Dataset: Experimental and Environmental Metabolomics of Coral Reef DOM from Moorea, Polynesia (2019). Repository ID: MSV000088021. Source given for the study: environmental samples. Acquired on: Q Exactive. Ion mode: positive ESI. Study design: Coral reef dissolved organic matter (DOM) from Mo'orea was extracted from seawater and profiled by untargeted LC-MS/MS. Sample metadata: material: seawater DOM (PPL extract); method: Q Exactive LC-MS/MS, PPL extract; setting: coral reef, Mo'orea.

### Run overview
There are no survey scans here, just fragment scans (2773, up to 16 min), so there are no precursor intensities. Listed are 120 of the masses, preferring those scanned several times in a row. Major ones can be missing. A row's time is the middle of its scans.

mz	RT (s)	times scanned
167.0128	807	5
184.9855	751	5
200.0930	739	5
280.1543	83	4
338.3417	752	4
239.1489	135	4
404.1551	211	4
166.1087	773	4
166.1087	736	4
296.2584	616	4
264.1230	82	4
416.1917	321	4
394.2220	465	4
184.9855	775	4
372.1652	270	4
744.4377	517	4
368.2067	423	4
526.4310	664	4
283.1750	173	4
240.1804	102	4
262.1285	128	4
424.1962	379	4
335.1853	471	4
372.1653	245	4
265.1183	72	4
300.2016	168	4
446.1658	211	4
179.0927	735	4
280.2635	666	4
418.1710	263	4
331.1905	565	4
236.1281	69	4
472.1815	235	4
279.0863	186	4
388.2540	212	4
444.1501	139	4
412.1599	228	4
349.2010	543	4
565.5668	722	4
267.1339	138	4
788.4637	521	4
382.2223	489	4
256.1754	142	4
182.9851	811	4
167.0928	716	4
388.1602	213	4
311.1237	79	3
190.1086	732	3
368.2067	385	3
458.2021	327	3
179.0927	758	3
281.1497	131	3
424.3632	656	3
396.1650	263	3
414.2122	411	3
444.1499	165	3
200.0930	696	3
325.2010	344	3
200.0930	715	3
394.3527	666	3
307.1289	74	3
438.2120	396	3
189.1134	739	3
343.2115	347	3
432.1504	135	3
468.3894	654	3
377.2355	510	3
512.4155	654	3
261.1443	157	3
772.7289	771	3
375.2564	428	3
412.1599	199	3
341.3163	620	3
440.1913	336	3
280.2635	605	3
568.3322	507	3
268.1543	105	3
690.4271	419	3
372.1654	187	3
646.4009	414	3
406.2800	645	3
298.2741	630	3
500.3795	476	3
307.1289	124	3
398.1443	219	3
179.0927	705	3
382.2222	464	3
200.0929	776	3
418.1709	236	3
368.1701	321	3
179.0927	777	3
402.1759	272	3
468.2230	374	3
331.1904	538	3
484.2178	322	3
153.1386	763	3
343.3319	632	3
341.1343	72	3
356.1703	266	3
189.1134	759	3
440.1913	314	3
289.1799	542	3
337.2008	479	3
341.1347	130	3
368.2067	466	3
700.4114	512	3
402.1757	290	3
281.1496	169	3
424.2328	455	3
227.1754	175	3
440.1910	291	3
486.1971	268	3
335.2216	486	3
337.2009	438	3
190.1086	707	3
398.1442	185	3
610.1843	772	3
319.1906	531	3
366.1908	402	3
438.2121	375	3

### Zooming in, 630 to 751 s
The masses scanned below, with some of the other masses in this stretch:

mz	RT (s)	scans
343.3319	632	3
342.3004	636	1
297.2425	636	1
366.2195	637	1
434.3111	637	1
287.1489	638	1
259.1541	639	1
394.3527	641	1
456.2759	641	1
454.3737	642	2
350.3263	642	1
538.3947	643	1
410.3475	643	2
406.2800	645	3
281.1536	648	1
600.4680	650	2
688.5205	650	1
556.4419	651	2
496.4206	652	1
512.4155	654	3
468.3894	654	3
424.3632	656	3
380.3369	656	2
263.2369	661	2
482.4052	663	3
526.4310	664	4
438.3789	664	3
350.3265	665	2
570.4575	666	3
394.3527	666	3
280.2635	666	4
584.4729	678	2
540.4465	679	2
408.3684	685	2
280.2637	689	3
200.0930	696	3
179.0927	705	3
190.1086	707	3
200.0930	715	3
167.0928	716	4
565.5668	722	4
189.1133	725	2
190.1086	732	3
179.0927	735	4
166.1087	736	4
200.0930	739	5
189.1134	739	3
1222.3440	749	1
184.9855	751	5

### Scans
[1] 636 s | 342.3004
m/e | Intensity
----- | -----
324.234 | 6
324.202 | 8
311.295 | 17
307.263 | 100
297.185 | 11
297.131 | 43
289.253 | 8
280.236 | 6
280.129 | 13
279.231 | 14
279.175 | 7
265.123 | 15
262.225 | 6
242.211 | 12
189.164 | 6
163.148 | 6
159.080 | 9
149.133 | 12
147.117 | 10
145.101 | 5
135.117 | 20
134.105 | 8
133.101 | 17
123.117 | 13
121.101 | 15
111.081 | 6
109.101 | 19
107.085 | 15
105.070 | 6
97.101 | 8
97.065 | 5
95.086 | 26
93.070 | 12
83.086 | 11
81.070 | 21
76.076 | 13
Best ion formula, uncertain: C20H40NO3+.
Peak formulas, by exact mass: 81.070 = C6H9+ | 83.086 = C6H11+ | 93.070 = C7H9+ | 95.086 = C7H11+ | 97.065 = C6H9O+ | 97.101 = C7H13+ | 105.070 = C8H9+ | 107.085 = C8H11+ | 109.101 = C8H13+ | 111.081 = C7H11O+ | 121.101 = C9H13+ | 123.117 = C9H15+ | 133.101 = C10H13+ | 135.117 = C10H15+ | 145.101 = C11H13+ | 147.117 = C11H15+ | 149.133 = C11H17+ | 163.148 = C12H19+ | 242.211 = C14H28NO2+ | 279.231 = C18H31O2+ | 289.253 = C20H33O+ loss of 2 H2O + NH3 | 307.263 = C20H35O2+ loss of H2O + NH3

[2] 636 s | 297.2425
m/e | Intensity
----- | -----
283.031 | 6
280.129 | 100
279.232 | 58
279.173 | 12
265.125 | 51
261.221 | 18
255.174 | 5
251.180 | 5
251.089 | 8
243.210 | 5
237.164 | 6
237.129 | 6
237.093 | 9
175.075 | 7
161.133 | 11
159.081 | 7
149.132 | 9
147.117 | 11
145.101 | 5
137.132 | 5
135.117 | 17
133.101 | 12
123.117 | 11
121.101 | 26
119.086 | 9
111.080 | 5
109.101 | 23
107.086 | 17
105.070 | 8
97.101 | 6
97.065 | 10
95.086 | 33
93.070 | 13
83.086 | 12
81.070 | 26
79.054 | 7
Ion formula C18H33O3+; adduct and structure open.
Peak formulas, by exact mass: 79.054 = C6H7+ | 81.070 = C6H9+ | 83.086 = C6H11+ | 93.070 = C7H9+ | 95.086 = C7H11+ | 97.065 = C6H9O+ | 97.101 = C7H13+ | 105.070 = C8H9+ | 107.086 = C8H11+ | 109.101 = C8H13+ | 111.080 = C7H11O+ | 119.086 = C9H11+ | 121.101 = C9H13+ | 123.117 = C9H15+ | 133.101 = C10H13+ | 135.117 = C10H15+ | 137.132 = C10H17+ | 145.101 = C11H13+ | 147.117 = C11H15+ | 149.132 = C11H17+ | 161.133 = C12H17+ | 243.210 = C18H27+ loss of 3 H2O | 261.221 = C18H29O+ loss of 2 H2O | 279.232 = C18H31O2+ loss of H2O

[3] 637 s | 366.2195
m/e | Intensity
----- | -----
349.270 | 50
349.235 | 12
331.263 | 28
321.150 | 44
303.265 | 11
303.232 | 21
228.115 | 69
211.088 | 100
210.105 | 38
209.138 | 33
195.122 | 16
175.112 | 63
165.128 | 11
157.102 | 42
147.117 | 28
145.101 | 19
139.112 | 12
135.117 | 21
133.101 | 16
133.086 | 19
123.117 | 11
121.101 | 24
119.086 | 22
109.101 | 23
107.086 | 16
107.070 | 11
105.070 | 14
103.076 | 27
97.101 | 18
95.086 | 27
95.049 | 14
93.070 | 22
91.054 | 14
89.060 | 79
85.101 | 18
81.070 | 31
Small ions: 157.102 C12H13+, 147.117 C11H15+, 145.101 C11H13+, 139.112 C9H15O+, 135.117 C10H15+, 133.101 C10H13+, 133.086 C6H13O3+, 123.117 C9H15+, 121.101 C9H13+, 119.086 C9H11+, 109.101 C8H13+, 107.086 C8H11+, 107.070 C4H11O3+, 105.070 C8H9+, 103.076 C5H11O2+, 97.101 C7H13+, 95.086 C7H11+, 95.049 C6H7O+, 93.070 C7H9+, 91.054 C7H7+, 89.060 C4H9O2+, 85.101 C6H13+, 81.070 C6H9+. Often a marker: 133.086 (polyethylene glycol unit), 89.060 (polyethylene glycol unit); isomers are possible.

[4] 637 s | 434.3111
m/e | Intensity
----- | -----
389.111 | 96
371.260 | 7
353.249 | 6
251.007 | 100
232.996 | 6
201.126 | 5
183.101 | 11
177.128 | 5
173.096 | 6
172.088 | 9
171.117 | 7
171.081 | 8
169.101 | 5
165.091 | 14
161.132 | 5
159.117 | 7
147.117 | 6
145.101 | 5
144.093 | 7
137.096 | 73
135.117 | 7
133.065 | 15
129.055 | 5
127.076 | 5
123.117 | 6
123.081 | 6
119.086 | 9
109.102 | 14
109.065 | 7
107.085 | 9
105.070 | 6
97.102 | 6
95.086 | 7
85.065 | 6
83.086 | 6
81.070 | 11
Best ion formula, uncertain: C22H44NO7+. This scan alone may not settle the call.

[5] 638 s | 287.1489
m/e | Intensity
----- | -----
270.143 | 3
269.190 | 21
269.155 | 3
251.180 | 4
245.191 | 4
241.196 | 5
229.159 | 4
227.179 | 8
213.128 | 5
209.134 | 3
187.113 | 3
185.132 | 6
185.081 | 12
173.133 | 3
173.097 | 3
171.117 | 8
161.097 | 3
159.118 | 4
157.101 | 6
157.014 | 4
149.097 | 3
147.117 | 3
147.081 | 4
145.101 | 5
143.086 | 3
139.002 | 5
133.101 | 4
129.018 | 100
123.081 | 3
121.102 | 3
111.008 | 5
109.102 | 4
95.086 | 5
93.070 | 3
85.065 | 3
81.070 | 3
C14H23O6+; most likely C14H22O6 as [M+H]+. No structure assigned.
Peak formulas, by exact mass: 95.086 = C7H11+ | 111.008 = C5H3O3+ | 129.018 = C5H5O4+ | 133.101 = C10H13+ | 145.101 = C11H13+ | 157.101 = C12H13+ | 171.117 = C13H15+ | 185.081 = C9H13O4+

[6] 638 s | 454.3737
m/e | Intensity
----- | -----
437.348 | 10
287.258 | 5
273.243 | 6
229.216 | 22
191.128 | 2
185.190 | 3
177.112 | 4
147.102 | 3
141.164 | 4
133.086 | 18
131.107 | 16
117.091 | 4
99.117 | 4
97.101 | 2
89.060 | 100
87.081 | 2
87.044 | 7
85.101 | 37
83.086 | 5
[M+NH4]+ of C23H48O7; a weak lead is CCCCCCCCCCCOCCOCCOCCOCCOCCOCCO or something close to it.
Peak formulas, by exact mass: 83.086 = C6H11+ | 85.101 = C6H13+ | 87.044 = C4H7O2+ | 89.060 = C4H9O2+ | 117.091 = C6H13O2+ | 131.107 = C7H15O2+ | 133.086 = C6H13O3+ | 141.164 = C10H21+ | 177.112 = C8H17O4+ | 229.216 = C14H29O2+ | 437.348 = C23H49O7+ loss of NH3

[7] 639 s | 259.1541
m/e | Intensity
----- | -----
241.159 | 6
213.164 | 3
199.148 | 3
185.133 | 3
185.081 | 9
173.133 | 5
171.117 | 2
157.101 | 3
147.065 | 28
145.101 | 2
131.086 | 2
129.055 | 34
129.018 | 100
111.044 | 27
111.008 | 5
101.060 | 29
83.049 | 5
C13H23O5+; most likely C13H22O5 as [M+H]+. No structure assigned.
Chance of each structure for C13H22O5 [M+H]+: bis(2-methylpropyl) 3-oxopentanedioate, CC(C)COC(=O)CC(=O)CC(=O)OCC(C)C 12% | dibutyl 3-oxopentanedioate, CCCCOC(=O)CC(=O)CC(=O)OCCCC 8% | dibutyl 2-acetylpropanedioate, CCCCOC(=O)C(C(C)=O)C(=O)OCCCC 6% | bis(2-methylpropyl) 2-acetylpropanedioate, CC(=O)C(C(=O)OCC(C)C)C(=O)OCC(C)C 5% | not listed 69%
Peak formulas, by exact mass: 83.049 = C5H7O+ | 101.060 = C5H9O2+ | 111.008 = C5H3O3+ | 111.044 = C6H7O2+ | 129.018 = C5H5O4+ | 129.055 = C6H9O3+ | 147.065 = C6H11O4+ | 185.081 = C9H13O4+ loss of C4H10O

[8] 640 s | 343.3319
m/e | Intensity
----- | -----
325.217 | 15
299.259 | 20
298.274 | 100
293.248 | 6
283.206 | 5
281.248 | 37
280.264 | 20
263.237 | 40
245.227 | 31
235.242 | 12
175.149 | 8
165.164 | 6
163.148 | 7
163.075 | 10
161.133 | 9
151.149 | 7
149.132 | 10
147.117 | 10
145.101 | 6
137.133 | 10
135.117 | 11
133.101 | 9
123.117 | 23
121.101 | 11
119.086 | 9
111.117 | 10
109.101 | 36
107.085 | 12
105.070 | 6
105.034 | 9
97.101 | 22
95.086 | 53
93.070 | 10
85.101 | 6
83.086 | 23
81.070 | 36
Mass differences fit C2H7N to 298.274. Small ions: 165.164 C12H21+, 137.133 C10H17+, 135.117 C10H15+, 133.101 C10H13+, 123.117 C9H15+, 121.101 C9H13+, 119.086 C9H11+, 111.117 C8H15+, 109.101 C8H13+, 107.085 C8H11+, 105.070 C8H9+, 97.101 C7H13+, 95.086 C7H11+, 93.070 C7H9+, 85.101 C6H13+, 83.086 C6H11+, 81.070 C6H9+. Ranked ion formulas (unconfirmed): C20H43N2O2+, score 0.27.

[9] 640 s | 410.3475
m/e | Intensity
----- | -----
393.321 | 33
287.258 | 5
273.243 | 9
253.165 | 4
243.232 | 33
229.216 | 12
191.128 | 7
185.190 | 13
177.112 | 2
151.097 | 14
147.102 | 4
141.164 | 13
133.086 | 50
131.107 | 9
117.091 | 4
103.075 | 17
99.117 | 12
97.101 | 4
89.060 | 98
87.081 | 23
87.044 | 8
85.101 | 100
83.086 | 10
[M+NH4]+ of C21H44O6; a weak lead is 2-[2-[2-[2-(2-undecoxyethoxy)ethoxy]ethoxy]ethoxy]ethanol, CCCCCCCCCCCOCCOCCOCCOCCOCCO or something close to it.
Peak formulas, by exact mass: 83.086 = C6H11+ | 85.101 = C6H13+ | 87.044 = C4H7O2+ | 87.081 = C5H11O+ | 99.117 = C7H15+ | 103.075 = C5H11O2+ | 117.091 = C6H13O2+ | 131.107 = C7H15O2+ | 141.164 = C10H21+ | 151.097 = C6H15O4+ | 185.190 = C12H25O+ | 191.128 = C9H19O4+ | 393.321 = C21H45O6+ loss of NH3

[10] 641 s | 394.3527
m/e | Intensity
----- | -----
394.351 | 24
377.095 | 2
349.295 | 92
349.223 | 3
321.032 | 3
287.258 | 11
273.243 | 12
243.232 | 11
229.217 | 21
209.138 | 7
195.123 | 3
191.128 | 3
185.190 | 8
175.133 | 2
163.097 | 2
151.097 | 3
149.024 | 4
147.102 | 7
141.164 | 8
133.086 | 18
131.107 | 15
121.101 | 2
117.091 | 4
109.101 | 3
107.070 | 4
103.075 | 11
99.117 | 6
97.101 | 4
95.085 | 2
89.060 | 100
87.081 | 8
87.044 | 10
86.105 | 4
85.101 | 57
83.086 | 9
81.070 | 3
C21H48NO5+; most likely C21H44O5 as [M+NH4]+. No structure assigned. This scan alone may not settle the call.
Peak formulas, by exact mass: 83.086 = C6H11+ | 85.101 = C6H13+ | 87.044 = C4H7O2+ | 87.081 = C5H11O+ | 99.117 = C7H15+ | 103.075 = C5H11O2+ | 131.107 = C7H15O2+ | 141.164 = C10H21+ | 147.102 = C7H15O3+ | 185.190 = C12H25O+ | 209.138 = C9H21O5+ | 349.295 = C19H41O5+ loss of C2H7N | 394.351 = C21H48NO5+ precursor

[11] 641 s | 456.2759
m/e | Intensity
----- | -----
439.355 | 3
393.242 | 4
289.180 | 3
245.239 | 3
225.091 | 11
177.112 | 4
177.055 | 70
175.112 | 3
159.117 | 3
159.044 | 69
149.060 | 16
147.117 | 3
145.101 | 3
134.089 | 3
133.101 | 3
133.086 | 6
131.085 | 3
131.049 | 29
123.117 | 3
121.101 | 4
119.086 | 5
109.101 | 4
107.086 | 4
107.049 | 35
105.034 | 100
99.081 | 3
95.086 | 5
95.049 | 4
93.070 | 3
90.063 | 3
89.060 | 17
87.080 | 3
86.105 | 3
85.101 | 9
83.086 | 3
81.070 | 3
Small ions: 133.086 C6H13O3+, 107.049 C7H7O+, 89.060 C4H9O2+, 85.101 C6H13+. Often a marker: 89.060 (polyethylene glycol unit); isomers are possible.

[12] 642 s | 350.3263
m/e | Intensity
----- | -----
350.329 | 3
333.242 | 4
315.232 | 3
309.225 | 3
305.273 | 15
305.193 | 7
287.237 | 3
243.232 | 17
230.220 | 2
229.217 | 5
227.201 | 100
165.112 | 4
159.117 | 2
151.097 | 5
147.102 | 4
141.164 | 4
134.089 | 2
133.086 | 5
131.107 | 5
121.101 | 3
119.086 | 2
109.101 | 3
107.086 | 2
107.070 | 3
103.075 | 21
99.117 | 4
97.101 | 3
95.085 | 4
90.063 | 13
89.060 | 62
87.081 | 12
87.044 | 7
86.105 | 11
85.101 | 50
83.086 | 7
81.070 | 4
C19H44NO4+; most likely C19H40O4 as [M+NH4]+. No structure assigned. Some main peaks are unassigned, so the spectrum may be mixed.

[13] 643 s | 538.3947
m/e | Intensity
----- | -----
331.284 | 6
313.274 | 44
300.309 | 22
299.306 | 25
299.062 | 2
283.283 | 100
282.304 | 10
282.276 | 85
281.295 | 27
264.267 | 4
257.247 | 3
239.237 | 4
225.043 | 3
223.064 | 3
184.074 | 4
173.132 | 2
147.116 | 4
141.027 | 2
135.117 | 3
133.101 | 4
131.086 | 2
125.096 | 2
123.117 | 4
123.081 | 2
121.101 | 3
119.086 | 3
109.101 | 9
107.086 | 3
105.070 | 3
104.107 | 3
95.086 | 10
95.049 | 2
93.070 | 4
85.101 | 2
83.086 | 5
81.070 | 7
Small ions: 109.101 C8H13+, 95.086 C7H11+, 83.086 C6H11+, 81.070 C6H9+.

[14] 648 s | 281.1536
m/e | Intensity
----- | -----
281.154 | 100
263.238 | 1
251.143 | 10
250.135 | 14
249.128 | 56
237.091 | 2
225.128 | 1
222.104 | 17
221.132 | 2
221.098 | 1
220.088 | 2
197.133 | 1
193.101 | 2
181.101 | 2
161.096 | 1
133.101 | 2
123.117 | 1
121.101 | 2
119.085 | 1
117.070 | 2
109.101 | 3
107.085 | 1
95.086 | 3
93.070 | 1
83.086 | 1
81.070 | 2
Ion formula C19H21O2+; adduct and structure open.
Peak formulas, by exact mass: 95.086 = C7H11+ | 109.101 = C8H13+ | 133.101 = C10H13+ | 222.104 = C16H14O+• | 237.091 = C16H13O2+ loss of C3H8 | 249.128 = C18H17O+ loss of CH4O | 250.135 = C18H18O+• | 251.143 = C18H19O+ loss of CH2O | 281.154 = C19H21O2+ precursor

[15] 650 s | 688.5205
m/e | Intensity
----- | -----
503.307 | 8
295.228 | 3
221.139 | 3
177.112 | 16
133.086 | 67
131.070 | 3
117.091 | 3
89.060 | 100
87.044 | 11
Level 3: related to the [M+NH4]+ ion of Polidocanol, CCCCCCCCCCCCOCCOCCOCCOCCOCCOCCOCCOCCOCCO, with +C4H8O2 (+88.0524 Da). So [M+NH4]+ of C34H70O12. The formula is firmer than the structure.
Peak formulas, by exact mass: 87.044 = C4H7O2+ | 89.060 = C4H9O2+ | 117.091 = C6H13O2+ | 131.070 = C6H11O3+ | 133.086 = C6H13O3+ | 177.112 = C8H17O4+ | 221.139 = C10H21O5+ | 503.307 = C22H47O12+

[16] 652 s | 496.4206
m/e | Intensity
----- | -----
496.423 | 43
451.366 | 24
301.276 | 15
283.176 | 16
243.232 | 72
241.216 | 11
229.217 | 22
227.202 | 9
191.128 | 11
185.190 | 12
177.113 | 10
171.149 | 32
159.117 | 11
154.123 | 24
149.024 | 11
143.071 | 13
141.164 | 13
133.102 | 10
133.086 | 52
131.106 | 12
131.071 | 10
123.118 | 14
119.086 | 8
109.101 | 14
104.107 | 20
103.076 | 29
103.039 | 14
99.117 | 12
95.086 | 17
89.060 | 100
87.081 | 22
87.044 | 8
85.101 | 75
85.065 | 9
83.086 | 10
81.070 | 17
Ion formula C26H58NO7+; adduct and structure open.
Peak formulas, by exact mass: 81.070 = C6H9+ | 83.086 = C6H11+ | 85.065 = C5H9O+ | 85.101 = C6H13+ | 87.044 = C4H7O2+ | 87.081 = C5H11O+ | 95.086 = C7H11+ | 99.117 = C7H15+ | 103.039 = C4H7O3+ | 103.076 = C5H11O2+ | 109.101 = C8H13+ | 119.086 = C9H11+ | 123.118 = C9H15+ | 131.071 = C6H11O3+ | 131.106 = C7H15O2+ | 133.102 = C10H13+ | 141.164 = C10H21+ | 143.071 = C7H11O3+ | 154.123 = C9H16NO+ | 159.117 = C12H15+ | 185.190 = C12H25O+ | 191.128 = C9H19O4+ | 229.217 = C14H29O2+ | 241.216 = C15H29O2+ | 243.232 = C15H31O2+ | 283.176 = C12H27O7+ | 496.423 = C26H58NO7+ precursor

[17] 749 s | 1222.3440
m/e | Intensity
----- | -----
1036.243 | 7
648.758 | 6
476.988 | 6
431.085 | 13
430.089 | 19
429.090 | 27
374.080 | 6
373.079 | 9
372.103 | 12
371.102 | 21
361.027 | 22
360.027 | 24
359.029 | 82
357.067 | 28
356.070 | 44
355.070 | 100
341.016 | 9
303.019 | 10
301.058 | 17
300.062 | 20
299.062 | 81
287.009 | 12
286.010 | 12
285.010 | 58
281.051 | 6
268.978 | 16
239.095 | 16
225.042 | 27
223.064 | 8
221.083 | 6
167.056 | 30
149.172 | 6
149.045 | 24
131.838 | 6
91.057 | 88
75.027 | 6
Likely siloxane background ion.

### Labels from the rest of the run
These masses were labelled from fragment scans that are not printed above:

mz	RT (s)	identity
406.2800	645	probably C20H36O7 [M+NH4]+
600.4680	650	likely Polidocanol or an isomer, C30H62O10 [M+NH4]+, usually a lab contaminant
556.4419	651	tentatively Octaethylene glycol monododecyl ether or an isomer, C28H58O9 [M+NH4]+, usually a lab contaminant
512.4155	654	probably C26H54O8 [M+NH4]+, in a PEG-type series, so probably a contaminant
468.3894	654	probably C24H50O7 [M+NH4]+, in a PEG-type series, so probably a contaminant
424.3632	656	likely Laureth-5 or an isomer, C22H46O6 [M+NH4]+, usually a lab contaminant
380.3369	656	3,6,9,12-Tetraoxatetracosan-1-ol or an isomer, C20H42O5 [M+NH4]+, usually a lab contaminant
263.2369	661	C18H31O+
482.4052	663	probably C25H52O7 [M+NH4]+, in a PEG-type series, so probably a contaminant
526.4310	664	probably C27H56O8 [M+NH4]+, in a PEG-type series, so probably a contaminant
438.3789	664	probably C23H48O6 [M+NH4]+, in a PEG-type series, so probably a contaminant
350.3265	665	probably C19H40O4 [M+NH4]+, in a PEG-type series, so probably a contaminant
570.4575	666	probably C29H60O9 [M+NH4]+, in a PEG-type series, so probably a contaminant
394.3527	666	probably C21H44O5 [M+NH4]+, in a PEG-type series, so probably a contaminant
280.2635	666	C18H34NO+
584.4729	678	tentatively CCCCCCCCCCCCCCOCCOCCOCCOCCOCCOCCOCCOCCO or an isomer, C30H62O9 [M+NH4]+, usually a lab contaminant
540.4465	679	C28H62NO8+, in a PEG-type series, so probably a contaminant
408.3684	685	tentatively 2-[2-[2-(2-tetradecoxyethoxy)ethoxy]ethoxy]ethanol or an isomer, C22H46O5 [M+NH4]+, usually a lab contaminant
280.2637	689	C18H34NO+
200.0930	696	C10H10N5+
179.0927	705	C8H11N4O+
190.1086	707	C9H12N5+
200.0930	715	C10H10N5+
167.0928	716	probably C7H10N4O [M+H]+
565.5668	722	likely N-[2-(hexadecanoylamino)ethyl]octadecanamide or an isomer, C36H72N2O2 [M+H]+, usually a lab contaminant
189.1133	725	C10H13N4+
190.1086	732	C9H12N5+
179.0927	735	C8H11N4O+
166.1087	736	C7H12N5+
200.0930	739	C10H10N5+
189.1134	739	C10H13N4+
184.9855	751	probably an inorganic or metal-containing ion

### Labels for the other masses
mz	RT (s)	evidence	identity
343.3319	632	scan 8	no label
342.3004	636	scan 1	tentatively C20H40NO3+
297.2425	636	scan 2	C18H33O3+
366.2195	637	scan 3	no label
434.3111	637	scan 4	tentatively C22H44NO7+
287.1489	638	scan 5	probably C14H22O6 [M+H]+
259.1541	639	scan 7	probably C13H22O5 [M+H]+
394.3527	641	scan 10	probably C21H44O5 [M+NH4]+, in a PEG-type series, so probably a contaminant
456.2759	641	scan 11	no label
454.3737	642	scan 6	tentatively CCCCCCCCCCCOCCOCCOCCOCCOCCOCCO or an isomer, C23H48O7 [M+NH4]+, usually a lab contaminant
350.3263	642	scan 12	probably C19H40O4 [M+NH4]+ (the spectrum may be mixed), in a PEG-type series, so probably a contaminant
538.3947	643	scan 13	no label
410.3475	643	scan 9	tentatively 2-[2-[2-[2-(2-undecoxyethoxy)ethoxy]ethoxy]ethoxy]ethanol or an isomer, C21H44O6 [M+NH4]+, usually a lab contaminant
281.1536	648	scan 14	C19H21O2+
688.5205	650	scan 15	probably C34H70O12 [M+NH4]+, in a PEG-type series, so probably a contaminant
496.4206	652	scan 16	C26H58NO7+, in a PEG-type series, so probably a contaminant
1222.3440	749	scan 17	probably a siloxane background ion